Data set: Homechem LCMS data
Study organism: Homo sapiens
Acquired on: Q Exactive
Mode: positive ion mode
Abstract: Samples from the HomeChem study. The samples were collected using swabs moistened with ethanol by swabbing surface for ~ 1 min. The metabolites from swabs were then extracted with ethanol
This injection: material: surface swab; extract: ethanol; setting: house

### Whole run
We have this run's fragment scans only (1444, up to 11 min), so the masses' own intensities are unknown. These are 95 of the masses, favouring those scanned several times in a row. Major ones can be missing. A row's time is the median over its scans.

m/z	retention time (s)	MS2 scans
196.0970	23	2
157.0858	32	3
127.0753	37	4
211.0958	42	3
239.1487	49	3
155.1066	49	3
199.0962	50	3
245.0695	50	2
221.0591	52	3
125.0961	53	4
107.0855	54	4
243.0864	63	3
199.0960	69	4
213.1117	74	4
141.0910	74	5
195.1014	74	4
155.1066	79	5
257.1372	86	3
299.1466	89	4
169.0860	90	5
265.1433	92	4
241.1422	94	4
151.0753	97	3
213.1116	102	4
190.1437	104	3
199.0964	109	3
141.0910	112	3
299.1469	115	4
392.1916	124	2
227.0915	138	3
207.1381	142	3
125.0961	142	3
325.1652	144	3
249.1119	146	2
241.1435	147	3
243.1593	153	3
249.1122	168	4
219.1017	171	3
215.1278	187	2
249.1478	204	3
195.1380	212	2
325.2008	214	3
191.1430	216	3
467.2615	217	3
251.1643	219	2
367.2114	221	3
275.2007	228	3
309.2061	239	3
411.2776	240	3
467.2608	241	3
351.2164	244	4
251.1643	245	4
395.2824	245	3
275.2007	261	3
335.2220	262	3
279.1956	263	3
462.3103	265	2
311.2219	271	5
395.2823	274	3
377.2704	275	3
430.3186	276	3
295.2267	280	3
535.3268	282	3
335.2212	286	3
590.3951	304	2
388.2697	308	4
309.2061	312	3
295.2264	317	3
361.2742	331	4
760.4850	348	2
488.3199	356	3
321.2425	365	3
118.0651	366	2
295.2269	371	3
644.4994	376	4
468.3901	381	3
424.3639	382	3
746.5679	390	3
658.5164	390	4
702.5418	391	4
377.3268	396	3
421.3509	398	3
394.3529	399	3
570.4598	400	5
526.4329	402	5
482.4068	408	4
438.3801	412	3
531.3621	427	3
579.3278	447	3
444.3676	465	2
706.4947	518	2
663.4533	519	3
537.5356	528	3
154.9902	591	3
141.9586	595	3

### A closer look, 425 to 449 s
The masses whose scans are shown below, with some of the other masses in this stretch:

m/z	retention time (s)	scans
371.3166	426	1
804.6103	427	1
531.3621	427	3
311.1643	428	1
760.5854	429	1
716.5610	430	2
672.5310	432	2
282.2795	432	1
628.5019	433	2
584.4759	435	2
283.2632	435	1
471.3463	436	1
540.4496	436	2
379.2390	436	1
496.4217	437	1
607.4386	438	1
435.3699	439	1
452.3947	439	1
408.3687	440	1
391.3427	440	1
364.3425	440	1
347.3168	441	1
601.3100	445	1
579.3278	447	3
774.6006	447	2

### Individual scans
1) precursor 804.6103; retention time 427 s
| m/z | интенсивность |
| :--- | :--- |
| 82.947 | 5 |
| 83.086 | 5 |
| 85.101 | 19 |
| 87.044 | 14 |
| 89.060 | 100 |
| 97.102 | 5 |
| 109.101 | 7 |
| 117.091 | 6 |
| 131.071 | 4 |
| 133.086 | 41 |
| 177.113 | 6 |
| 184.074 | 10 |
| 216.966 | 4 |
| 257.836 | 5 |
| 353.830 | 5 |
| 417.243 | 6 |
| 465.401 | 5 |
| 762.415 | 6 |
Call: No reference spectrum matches. No confident formula. By mass alone: 133.086 C6H13O3+, 117.091 C6H13O2+, 109.101 C8H13+, 97.102 C7H13+, 89.060 C4H9O2+, 87.044 C4H7O2+, 85.101 C6H13+, 83.086 C6H11+.

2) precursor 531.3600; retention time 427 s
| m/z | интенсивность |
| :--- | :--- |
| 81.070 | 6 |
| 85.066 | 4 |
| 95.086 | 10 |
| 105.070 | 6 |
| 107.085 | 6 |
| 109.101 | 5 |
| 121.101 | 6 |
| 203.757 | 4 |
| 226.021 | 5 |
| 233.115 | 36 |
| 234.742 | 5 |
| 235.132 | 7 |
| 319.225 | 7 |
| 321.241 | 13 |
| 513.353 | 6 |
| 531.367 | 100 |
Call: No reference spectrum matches. No confident formula. By mass alone: 109.101 C8H13+, 107.085 C8H11+, 105.070 C8H9+, 95.086 C7H11+, 81.070 C6H9+.

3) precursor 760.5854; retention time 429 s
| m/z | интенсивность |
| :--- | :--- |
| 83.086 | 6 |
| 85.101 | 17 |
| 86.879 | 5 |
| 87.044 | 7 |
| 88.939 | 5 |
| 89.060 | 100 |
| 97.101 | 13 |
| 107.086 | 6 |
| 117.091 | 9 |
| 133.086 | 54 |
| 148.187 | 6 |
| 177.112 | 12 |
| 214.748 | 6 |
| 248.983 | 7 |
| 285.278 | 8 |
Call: Ion C42H83NO8P+, likely [M+NH4]+ of C42H79O8P; structure open. This scan alone may not settle the call.
Ranked candidates for C42H79O8P [M+NH4]+:
- CCCCCCCCC=CCCCCCCCC(=O)OCC(COP(=O)(O)OCCC)OC(=O)CCCCCCCC=CCCCCCCCC (0.11)
- CCCCCCCCCC=CCCCCCCCC(=O)OCC(COP(=O)(O)OC)OC(=O)CCCCCCCC=CCCCCCCCCC (0.06)
- other (0.83)
Peaks:
- 83.086 C6H11+
- 85.101 C6H13+
- 87.044 C4H7O2+
- 97.101 C7H13+
- 107.086 C8H11+
- 117.091 C6H13O2+
- 285.278 C18H37O2+

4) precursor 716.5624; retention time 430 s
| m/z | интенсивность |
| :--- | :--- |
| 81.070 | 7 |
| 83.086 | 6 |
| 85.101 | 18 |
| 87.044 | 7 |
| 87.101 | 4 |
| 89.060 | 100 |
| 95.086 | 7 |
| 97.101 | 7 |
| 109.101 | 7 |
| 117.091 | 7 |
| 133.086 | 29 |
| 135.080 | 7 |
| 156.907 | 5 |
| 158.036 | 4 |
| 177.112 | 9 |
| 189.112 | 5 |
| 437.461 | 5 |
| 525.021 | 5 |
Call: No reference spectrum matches. No confident formula. By mass alone: 133.086 C6H13O3+, 117.091 C6H13O2+, 109.101 C8H13+, 97.101 C7H13+, 95.086 C7H11+, 89.060 C4H9O2+, 87.044 C4H7O2+, 85.101 C6H13+, 83.086 C6H11+, 81.070 C6H9+.

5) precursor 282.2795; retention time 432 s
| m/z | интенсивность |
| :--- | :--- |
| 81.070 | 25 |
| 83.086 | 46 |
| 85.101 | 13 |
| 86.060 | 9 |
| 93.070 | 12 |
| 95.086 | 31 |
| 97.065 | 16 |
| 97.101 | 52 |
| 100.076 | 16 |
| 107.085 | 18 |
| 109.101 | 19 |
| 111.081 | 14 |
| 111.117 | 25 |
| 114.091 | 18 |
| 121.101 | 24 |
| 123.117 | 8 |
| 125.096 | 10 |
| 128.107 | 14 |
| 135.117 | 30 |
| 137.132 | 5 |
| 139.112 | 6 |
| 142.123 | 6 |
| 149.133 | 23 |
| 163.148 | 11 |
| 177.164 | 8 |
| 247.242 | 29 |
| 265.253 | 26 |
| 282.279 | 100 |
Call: A weak lead: FA 18:1 amide, C18H35NO, [M+H]+.
Peaks:
- 81.070 C6H9+
- 83.086 C6H11+
- 85.101 C6H13+
- 86.060 C4H8NO+
- 93.070 C7H9+
- 95.086 C7H11+
- 97.065 C6H9O+
- 97.101 C7H13+
- 100.076 C5H10NO+
- 107.085 C8H11+
- 109.101 C8H13+
- 111.081 C7H11O+
- 111.117 C8H15+
- 114.091 C6H12NO+
- 123.117 C9H15+
- 128.107 C7H14NO+
- 135.117 C10H15+
- 137.132 C10H17+
- 139.112 C9H15O+
- 142.123 C8H16NO+
- 149.133 C11H17+
- 247.242 C18H31+
- 265.253 C18H33O+
- 282.279 C18H36NO+ precursor

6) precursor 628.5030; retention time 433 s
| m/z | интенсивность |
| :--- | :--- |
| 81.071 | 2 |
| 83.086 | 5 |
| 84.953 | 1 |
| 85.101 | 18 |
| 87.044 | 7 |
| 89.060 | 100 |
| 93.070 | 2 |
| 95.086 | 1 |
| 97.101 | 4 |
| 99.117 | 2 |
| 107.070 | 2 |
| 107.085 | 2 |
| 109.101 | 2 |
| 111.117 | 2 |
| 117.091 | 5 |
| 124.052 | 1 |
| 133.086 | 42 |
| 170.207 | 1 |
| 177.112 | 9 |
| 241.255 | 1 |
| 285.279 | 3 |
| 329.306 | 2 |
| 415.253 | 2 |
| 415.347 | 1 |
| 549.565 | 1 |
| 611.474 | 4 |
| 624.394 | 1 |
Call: [M+NH4]+ of C32H66O10; a weak lead is CCCCCCCCCCCCCCOCCOCCOCCOCCOCCOCCOCCOCCOCCO or something close to it. Class: Organooxygen compounds.
Peaks:
- 83.086 C6H11+
- 85.101 C6H13+
- 87.044 C4H7O2+
- 89.060 C4H9O2+
- 117.091 C6H13O2+
- 133.086 C6H13O3+
- 177.112 C8H17O4+
- 611.474 C32H67O10+

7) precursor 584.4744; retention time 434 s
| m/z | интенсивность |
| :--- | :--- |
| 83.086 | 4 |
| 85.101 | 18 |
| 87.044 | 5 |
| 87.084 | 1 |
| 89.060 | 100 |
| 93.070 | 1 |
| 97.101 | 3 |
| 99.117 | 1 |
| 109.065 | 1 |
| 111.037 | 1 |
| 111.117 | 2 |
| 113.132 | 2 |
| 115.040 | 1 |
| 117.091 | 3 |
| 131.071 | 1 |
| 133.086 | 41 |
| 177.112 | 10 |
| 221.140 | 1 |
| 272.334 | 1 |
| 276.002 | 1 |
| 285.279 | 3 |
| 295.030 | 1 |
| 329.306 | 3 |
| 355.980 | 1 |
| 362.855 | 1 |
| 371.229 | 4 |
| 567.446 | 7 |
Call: [M+NH4]+ of C30H62O9; a weak lead is CCCCCCCCCCCCCCOCCOCCOCCOCCOCCOCCOCCOCCO or something close to it. Class: Organooxygen compounds.
Peaks:
- 83.086 C6H11+
- 85.101 C6H13+
- 87.044 C4H7O2+
- 89.060 C4H9O2+
- 133.086 C6H13O3+
- 177.112 C8H17O4+
- 567.446 C30H63O9+

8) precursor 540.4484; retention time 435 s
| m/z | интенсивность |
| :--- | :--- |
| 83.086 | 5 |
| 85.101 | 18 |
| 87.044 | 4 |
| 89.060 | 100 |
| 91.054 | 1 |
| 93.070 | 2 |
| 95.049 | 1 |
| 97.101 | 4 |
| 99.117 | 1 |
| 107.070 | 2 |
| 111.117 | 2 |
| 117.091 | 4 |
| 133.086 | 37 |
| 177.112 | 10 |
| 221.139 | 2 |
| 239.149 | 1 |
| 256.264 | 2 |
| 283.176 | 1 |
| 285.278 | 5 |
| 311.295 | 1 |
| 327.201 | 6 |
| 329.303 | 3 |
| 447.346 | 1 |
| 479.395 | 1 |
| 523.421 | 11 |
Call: [M+NH4]+ of C28H58O8; a weak lead is CCCCCCCCCCCCCCOCCOCCOCCOCCOCCOCCOCCO or something close to it. Class: Organooxygen compounds.
Peaks:
- 83.086 C6H11+
- 85.101 C6H13+
- 285.278 C18H37O2+
- 327.201 C14H31O8+
- 523.421 C28H59O8+

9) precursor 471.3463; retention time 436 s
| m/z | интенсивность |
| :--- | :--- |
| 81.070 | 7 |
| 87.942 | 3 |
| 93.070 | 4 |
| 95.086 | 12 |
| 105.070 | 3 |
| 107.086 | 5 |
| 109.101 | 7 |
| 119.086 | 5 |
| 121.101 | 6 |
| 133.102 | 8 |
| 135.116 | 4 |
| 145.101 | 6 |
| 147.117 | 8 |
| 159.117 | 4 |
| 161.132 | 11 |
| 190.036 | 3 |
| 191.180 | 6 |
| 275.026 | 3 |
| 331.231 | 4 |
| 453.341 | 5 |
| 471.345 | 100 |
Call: [M+H]+ of C30H46O4, probably enoxolone, CC1(C(=O)O)CCC2(C)CCC3(C)C(=CC(=O)C4C5(C)CCC(O)C(C)(C)C5CCC43C)C2C1. Class: Prenol lipids.
Ranked candidates for C30H46O4 [M+H]+:
- enoxolone, CC1(C(=O)O)CCC2(C)CCC3(C)C(=CC(=O)C4C5(C)CCC(O)C(C)(C)C5CCC43C)C2C1 (0.71)
- Obtusilin, CC1CCC2(C(=O)O)CCC3(C)C(=CC(=O)C4C5(C)CCC(O)C(C)(C)C5CCC43C)C2C1C (0.06)
- COC(=O)C1CCC2(C)CCC3(C)C(=CC(=O)C4C5(C)CCC(O)C(C)(C)C5CCC43C)C2C1 (0.05)
- other (0.18)
Peaks:
- 81.070 C6H9+
- 93.070 C7H9+
- 95.086 C7H11+
- 105.070 C8H9+
- 107.086 C8H11+
- 109.101 C8H13+
- 119.086 C9H11+
- 133.102 C10H13+
- 135.116 C10H15+
- 145.101 C11H13+
- 147.117 C11H15+
- 159.117 C12H15+
- 161.132 C12H17+
- 191.180 C14H23+
- 471.345 C30H47O4+ precursor

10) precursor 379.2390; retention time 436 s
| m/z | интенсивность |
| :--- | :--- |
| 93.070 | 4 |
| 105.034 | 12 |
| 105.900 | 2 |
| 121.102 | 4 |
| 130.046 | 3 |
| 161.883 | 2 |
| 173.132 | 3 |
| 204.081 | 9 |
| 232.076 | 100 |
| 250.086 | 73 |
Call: Best structure, with high confidence: Octocrylene, CCCCC(CC)COC(=O)C(C#N)=C(c1ccccc1)c1ccccc1 (C24H27NO2, [M+NH4]+). Some main peaks are unassigned, so the spectrum may be mixed.

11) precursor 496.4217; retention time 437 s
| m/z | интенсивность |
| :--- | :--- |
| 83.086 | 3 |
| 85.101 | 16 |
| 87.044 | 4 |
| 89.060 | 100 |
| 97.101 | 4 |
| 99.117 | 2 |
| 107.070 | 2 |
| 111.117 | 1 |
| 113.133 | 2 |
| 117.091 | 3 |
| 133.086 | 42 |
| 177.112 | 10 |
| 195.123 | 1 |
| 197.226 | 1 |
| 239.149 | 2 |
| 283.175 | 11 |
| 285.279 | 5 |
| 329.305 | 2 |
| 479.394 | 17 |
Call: [M+NH4]+ of C26H54O7; a weak lead is 3,6,9,12,15,18-Hexaoxadotriacontan-1-ol, CCCCCCCCCCCCCCOCCOCCOCCOCCOCCOCCO or something close to it. Class: Organooxygen compounds.
Peaks:
- 85.101 C6H13+
- 283.175 C12H27O7+
- 479.394 C26H55O7+

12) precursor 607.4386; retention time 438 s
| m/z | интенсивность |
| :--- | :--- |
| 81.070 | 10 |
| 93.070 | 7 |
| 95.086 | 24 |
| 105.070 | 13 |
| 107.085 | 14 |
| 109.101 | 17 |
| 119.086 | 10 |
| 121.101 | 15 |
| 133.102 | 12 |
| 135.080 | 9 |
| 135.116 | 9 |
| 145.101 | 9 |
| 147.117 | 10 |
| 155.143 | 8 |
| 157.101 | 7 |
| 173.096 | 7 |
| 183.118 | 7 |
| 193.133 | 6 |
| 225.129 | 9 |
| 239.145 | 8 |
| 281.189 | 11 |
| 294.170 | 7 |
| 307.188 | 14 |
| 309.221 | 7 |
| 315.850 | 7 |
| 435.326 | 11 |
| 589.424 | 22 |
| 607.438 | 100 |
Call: Ion formula probably C39H59O5+. This scan alone may not settle the call.
Peaks:
- 81.070 C6H9+
- 93.070 C7H9+
- 95.086 C7H11+
- 105.070 C8H9+
- 107.085 C8H11+
- 109.101 C8H13+
- 119.086 C9H11+
- 133.102 C10H13+
- 135.116 C10H15+
- 145.101 C11H13+
- 147.117 C11H15+
- 155.143 C10H19O+
- 157.101 C12H13+
- 173.096 C12H13O+
- 183.118 C14H15+
- 309.221 C22H29O+
- 435.326 C30H43O2+
- 589.424 C39H57O4+
- 607.438 C39H59O5+ precursor

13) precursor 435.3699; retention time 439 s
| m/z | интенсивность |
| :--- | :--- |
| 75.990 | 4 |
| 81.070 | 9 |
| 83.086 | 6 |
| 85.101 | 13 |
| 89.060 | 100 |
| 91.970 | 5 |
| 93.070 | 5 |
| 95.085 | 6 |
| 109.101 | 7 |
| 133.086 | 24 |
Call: [M+H]+ of C24H50O6; a weak lead is CCCCCCCCCCCCCCOCCOCCOCCOCCOCCO or something close to it. Class: Organooxygen compounds.
Peaks:
- 81.070 C6H9+
- 83.086 C6H11+
- 85.101 C6H13+
- 93.070 C7H9+
- 95.085 C7H11+
- 109.101 C8H13+

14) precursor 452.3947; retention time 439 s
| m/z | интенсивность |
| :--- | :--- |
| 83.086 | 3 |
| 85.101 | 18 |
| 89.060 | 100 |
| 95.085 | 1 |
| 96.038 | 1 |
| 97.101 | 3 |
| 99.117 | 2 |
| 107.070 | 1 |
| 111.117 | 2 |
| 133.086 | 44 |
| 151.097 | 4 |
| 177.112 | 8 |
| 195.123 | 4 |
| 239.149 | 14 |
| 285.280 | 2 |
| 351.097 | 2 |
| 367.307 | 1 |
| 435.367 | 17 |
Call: Elutes with scan 13, and the two masses fit one molecule, C24H50O6, as [M+H]+ there and [M+NH4]+ here. [M+NH4]+ of C24H50O6; a weak lead is CCCCCCCCCCCCCCOCCOCCOCCOCCOCCO or something close to it. Class: Organooxygen compounds.
Peaks:
- 85.101 C6H13+
- 239.149 C10H23O6+
- 435.367 C24H51O6+

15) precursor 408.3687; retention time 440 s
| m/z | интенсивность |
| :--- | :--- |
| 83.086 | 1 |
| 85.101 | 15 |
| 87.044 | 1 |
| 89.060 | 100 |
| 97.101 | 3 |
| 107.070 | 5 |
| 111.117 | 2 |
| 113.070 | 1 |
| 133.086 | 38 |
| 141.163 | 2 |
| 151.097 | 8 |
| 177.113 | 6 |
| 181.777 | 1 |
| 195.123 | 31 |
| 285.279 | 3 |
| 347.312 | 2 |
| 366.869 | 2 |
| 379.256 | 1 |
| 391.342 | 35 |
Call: [M+NH4]+ of C22H46O5; a weak lead is 2-[2-[2-(2-tetradecoxyethoxy)ethoxy]ethoxy]ethanol, CCCCCCCCCCCCCCOCCOCCOCCOCCO or something close to it. Class: Organooxygen compounds.
Peaks:
- 85.101 C6H13+
- 107.070 C4H11O3+
- 151.097 C6H15O4+
- 195.123 C8H19O5+
- 391.342 C22H47O5+

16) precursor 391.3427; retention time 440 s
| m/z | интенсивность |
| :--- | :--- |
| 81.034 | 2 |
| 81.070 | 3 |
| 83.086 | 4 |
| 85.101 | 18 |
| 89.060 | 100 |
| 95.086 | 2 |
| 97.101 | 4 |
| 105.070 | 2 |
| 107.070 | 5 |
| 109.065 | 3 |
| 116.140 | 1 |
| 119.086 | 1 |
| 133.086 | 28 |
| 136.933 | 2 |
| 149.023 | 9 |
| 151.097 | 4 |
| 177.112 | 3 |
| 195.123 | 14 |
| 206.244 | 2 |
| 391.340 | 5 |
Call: Elutes with scan 15, and together they fit one molecule, C22H46O5, as [M+NH4]+ there and [M+H]+ here. [M+H]+ of C22H46O5; a weak lead is 2-[2-[2-(2-tetradecoxyethoxy)ethoxy]ethoxy]ethanol, CCCCCCCCCCCCCCOCCOCCOCCOCCO or something close to it. Class: Organooxygen compounds.
Peaks:
- 85.101 C6H13+
- 107.070 C4H11O3+
- 151.097 C6H15O4+
- 195.123 C8H19O5+
- 391.340 C22H47O5+ precursor

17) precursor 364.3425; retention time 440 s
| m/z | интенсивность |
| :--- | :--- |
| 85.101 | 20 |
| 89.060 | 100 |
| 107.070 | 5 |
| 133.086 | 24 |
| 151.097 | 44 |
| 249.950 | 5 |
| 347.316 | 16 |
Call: [M+NH4]+ of C20H42O4; a weak lead is 2-[2-(2-tetradecoxyethoxy)ethoxy]ethanol, CCCCCCCCCCCCCCOCCOCCOCCO or something close to it. Class: Organooxygen compounds.
Peaks:
- 85.101 C6H13+
- 107.070 C4H11O3+
- 151.097 C6H15O4+
- 347.316 C20H43O4+

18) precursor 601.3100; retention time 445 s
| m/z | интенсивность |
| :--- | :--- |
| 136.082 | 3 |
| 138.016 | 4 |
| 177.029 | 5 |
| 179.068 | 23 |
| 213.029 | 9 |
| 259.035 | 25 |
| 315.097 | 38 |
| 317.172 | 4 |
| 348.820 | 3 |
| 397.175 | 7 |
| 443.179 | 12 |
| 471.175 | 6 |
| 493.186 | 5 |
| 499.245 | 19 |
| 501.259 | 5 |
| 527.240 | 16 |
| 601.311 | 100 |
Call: Ion C28H51NaO10P+, likely [M+Na]+ of C28H51O10P; structure open. This scan alone may not settle the call.
Peaks:
- 177.029 C4H11NaO4P+
- 179.068 C8H12NaO3+
- 213.029 C7H11NaO4P+
- 259.035 C8H13NaO6P+
- 315.097 C12H21NaO6P+
- 397.175 C18H31NaO6P+
- 443.179 C19H33NaO8P+
- 471.175 C20H33NaO9P+
- 501.259 C23H43NaO8P+
- 527.240 C24H41NaO9P+
- 601.311 C28H51NaO10P+ precursor

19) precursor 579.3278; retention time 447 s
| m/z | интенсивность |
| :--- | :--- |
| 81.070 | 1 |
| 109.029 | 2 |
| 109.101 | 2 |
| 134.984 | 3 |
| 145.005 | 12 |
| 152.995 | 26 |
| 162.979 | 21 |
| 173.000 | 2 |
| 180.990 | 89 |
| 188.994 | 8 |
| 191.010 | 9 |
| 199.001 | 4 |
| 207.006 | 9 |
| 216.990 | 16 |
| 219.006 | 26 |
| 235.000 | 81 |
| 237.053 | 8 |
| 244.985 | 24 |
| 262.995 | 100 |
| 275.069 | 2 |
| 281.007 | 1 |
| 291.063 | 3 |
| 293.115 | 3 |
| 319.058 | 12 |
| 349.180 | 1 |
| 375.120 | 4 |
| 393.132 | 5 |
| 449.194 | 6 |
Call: Comes out with scan 18, and together they fit one molecule, C28H51O10P, as [M+Na]+ there and [M+H]+ here. That would make the ion C28H52O10P+.
Peaks:
- 145.005 C5H6O3P+
- 152.995 C3H6O5P+
- 162.979 C4H4O5P+
- 180.990 C4H6O6P+
- 188.994 C6H6O5P+
- 191.010 C6H8O5P+
- 207.006 C6H8O6P+
- 216.990 C7H6O6P+
- 219.006 C7H8O6P+
- 235.000 C7H8O7P+
- 237.053 C8H14O6P+
- 244.985 C8H6O7P+
- 262.995 C8H8O8P+
- 393.132 C16H26O9P+
- 449.194 C20H34O9P+

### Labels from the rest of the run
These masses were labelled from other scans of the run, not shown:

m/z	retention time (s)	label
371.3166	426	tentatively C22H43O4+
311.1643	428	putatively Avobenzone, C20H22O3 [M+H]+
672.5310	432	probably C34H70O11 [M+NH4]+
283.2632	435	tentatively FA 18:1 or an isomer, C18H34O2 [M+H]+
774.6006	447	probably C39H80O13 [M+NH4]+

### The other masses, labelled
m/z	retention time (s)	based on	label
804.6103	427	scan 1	unknown
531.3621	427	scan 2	unknown
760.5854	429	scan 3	probably C42H79O8P [M+NH4]+
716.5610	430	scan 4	unknown
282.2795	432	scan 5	tentatively FA 18:1 amide, C18H35NO [M+H]+, usually a lab contaminant
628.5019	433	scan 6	tentatively CCCCCCCCCCCCCCOCCOCCOCCOCCOCCOCCOCCOCCOCCO or an isomer, C32H66O10 [M+NH4]+, usually a lab contaminant
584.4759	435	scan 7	tentatively CCCCCCCCCCCCCCOCCOCCOCCOCCOCCOCCOCCOCCO or an isomer, C30H62O9 [M+NH4]+, usually a lab contaminant
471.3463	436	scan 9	likely enoxolone, C30H46O4 [M+H]+
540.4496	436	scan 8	tentatively CCCCCCCCCCCCCCOCCOCCOCCOCCOCCOCCOCCO or an isomer, C28H58O8 [M+NH4]+, usually a lab contaminant
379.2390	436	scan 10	likely Octocrylene, C24H27NO2 [M+NH4]+ (the spectrum may be mixed), usually a lab contaminant
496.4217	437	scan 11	tentatively 3,6,9,12,15,18-Hexaoxadotriacontan-1-ol or an isomer, C26H54O7 [M+NH4]+, usually a lab contaminant
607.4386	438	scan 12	tentatively C39H59O5+
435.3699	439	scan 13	tentatively CCCCCCCCCCCCCCOCCOCCOCCOCCOCCO or an isomer, C24H50O6 [M+H]+, usually a lab contaminant
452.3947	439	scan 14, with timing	probably [M+NH4]+ of the molecule that gives 435.3699 (tentatively CCCCCCCCCCCCCCOCCOCCOCCOCCOCCO or an isomer), usually a lab contaminant
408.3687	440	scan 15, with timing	probably [M+NH4]+ of the molecule that gives 391.3427 (C22H46O5), usually a lab contaminant
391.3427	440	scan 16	tentatively 2-[2-[2-(2-tetradecoxyethoxy)ethoxy]ethoxy]ethanol or an isomer, C22H46O5 [M+H]+, usually a lab contaminant
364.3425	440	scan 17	tentatively 2-[2-(2-tetradecoxyethoxy)ethoxy]ethanol or an isomer, C20H42O4 [M+NH4]+, usually a lab contaminant
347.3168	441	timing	probably [M+H]+ of the molecule that gives 364.3425 (tentatively 2-[2-(2-tetradecoxyethoxy)ethoxy]ethanol or an isomer), usually a lab contaminant
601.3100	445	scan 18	probably C28H51O10P [M+Na]+
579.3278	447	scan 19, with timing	probably [M+H]+ of the molecule that gives 601.3100 (C28H51O10P)

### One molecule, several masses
- At 439 s, 2 masses probably come from one molecule, tentatively CCCCCCCCCCCCCCOCCOCCOCCOCCOCCO or an isomer (C24H50O6), usually a lab contaminant: 435.3699 [M+H]+ and 452.3947 [M+NH4]+.
- At 440 s, 2 masses probably come from one molecule, tentatively 2-[2-[2-(2-tetradecoxyethoxy)ethoxy]ethoxy]ethanol or an isomer (C22H46O5), usually a lab contaminant: 391.3427 [M+H]+ and 408.3687 [M+NH4]+.
- At 440 s, 2 masses probably come from one molecule, tentatively 2-[2-(2-tetradecoxyethoxy)ethoxy]ethanol or an isomer (C20H42O4), usually a lab contaminant: 364.3425 [M+NH4]+ and 347.3168 [M+H]+.
- At 445 s, 2 masses probably come from one molecule, C28H51O10P: 601.3100 [M+Na]+ and 579.3278 [M+H]+.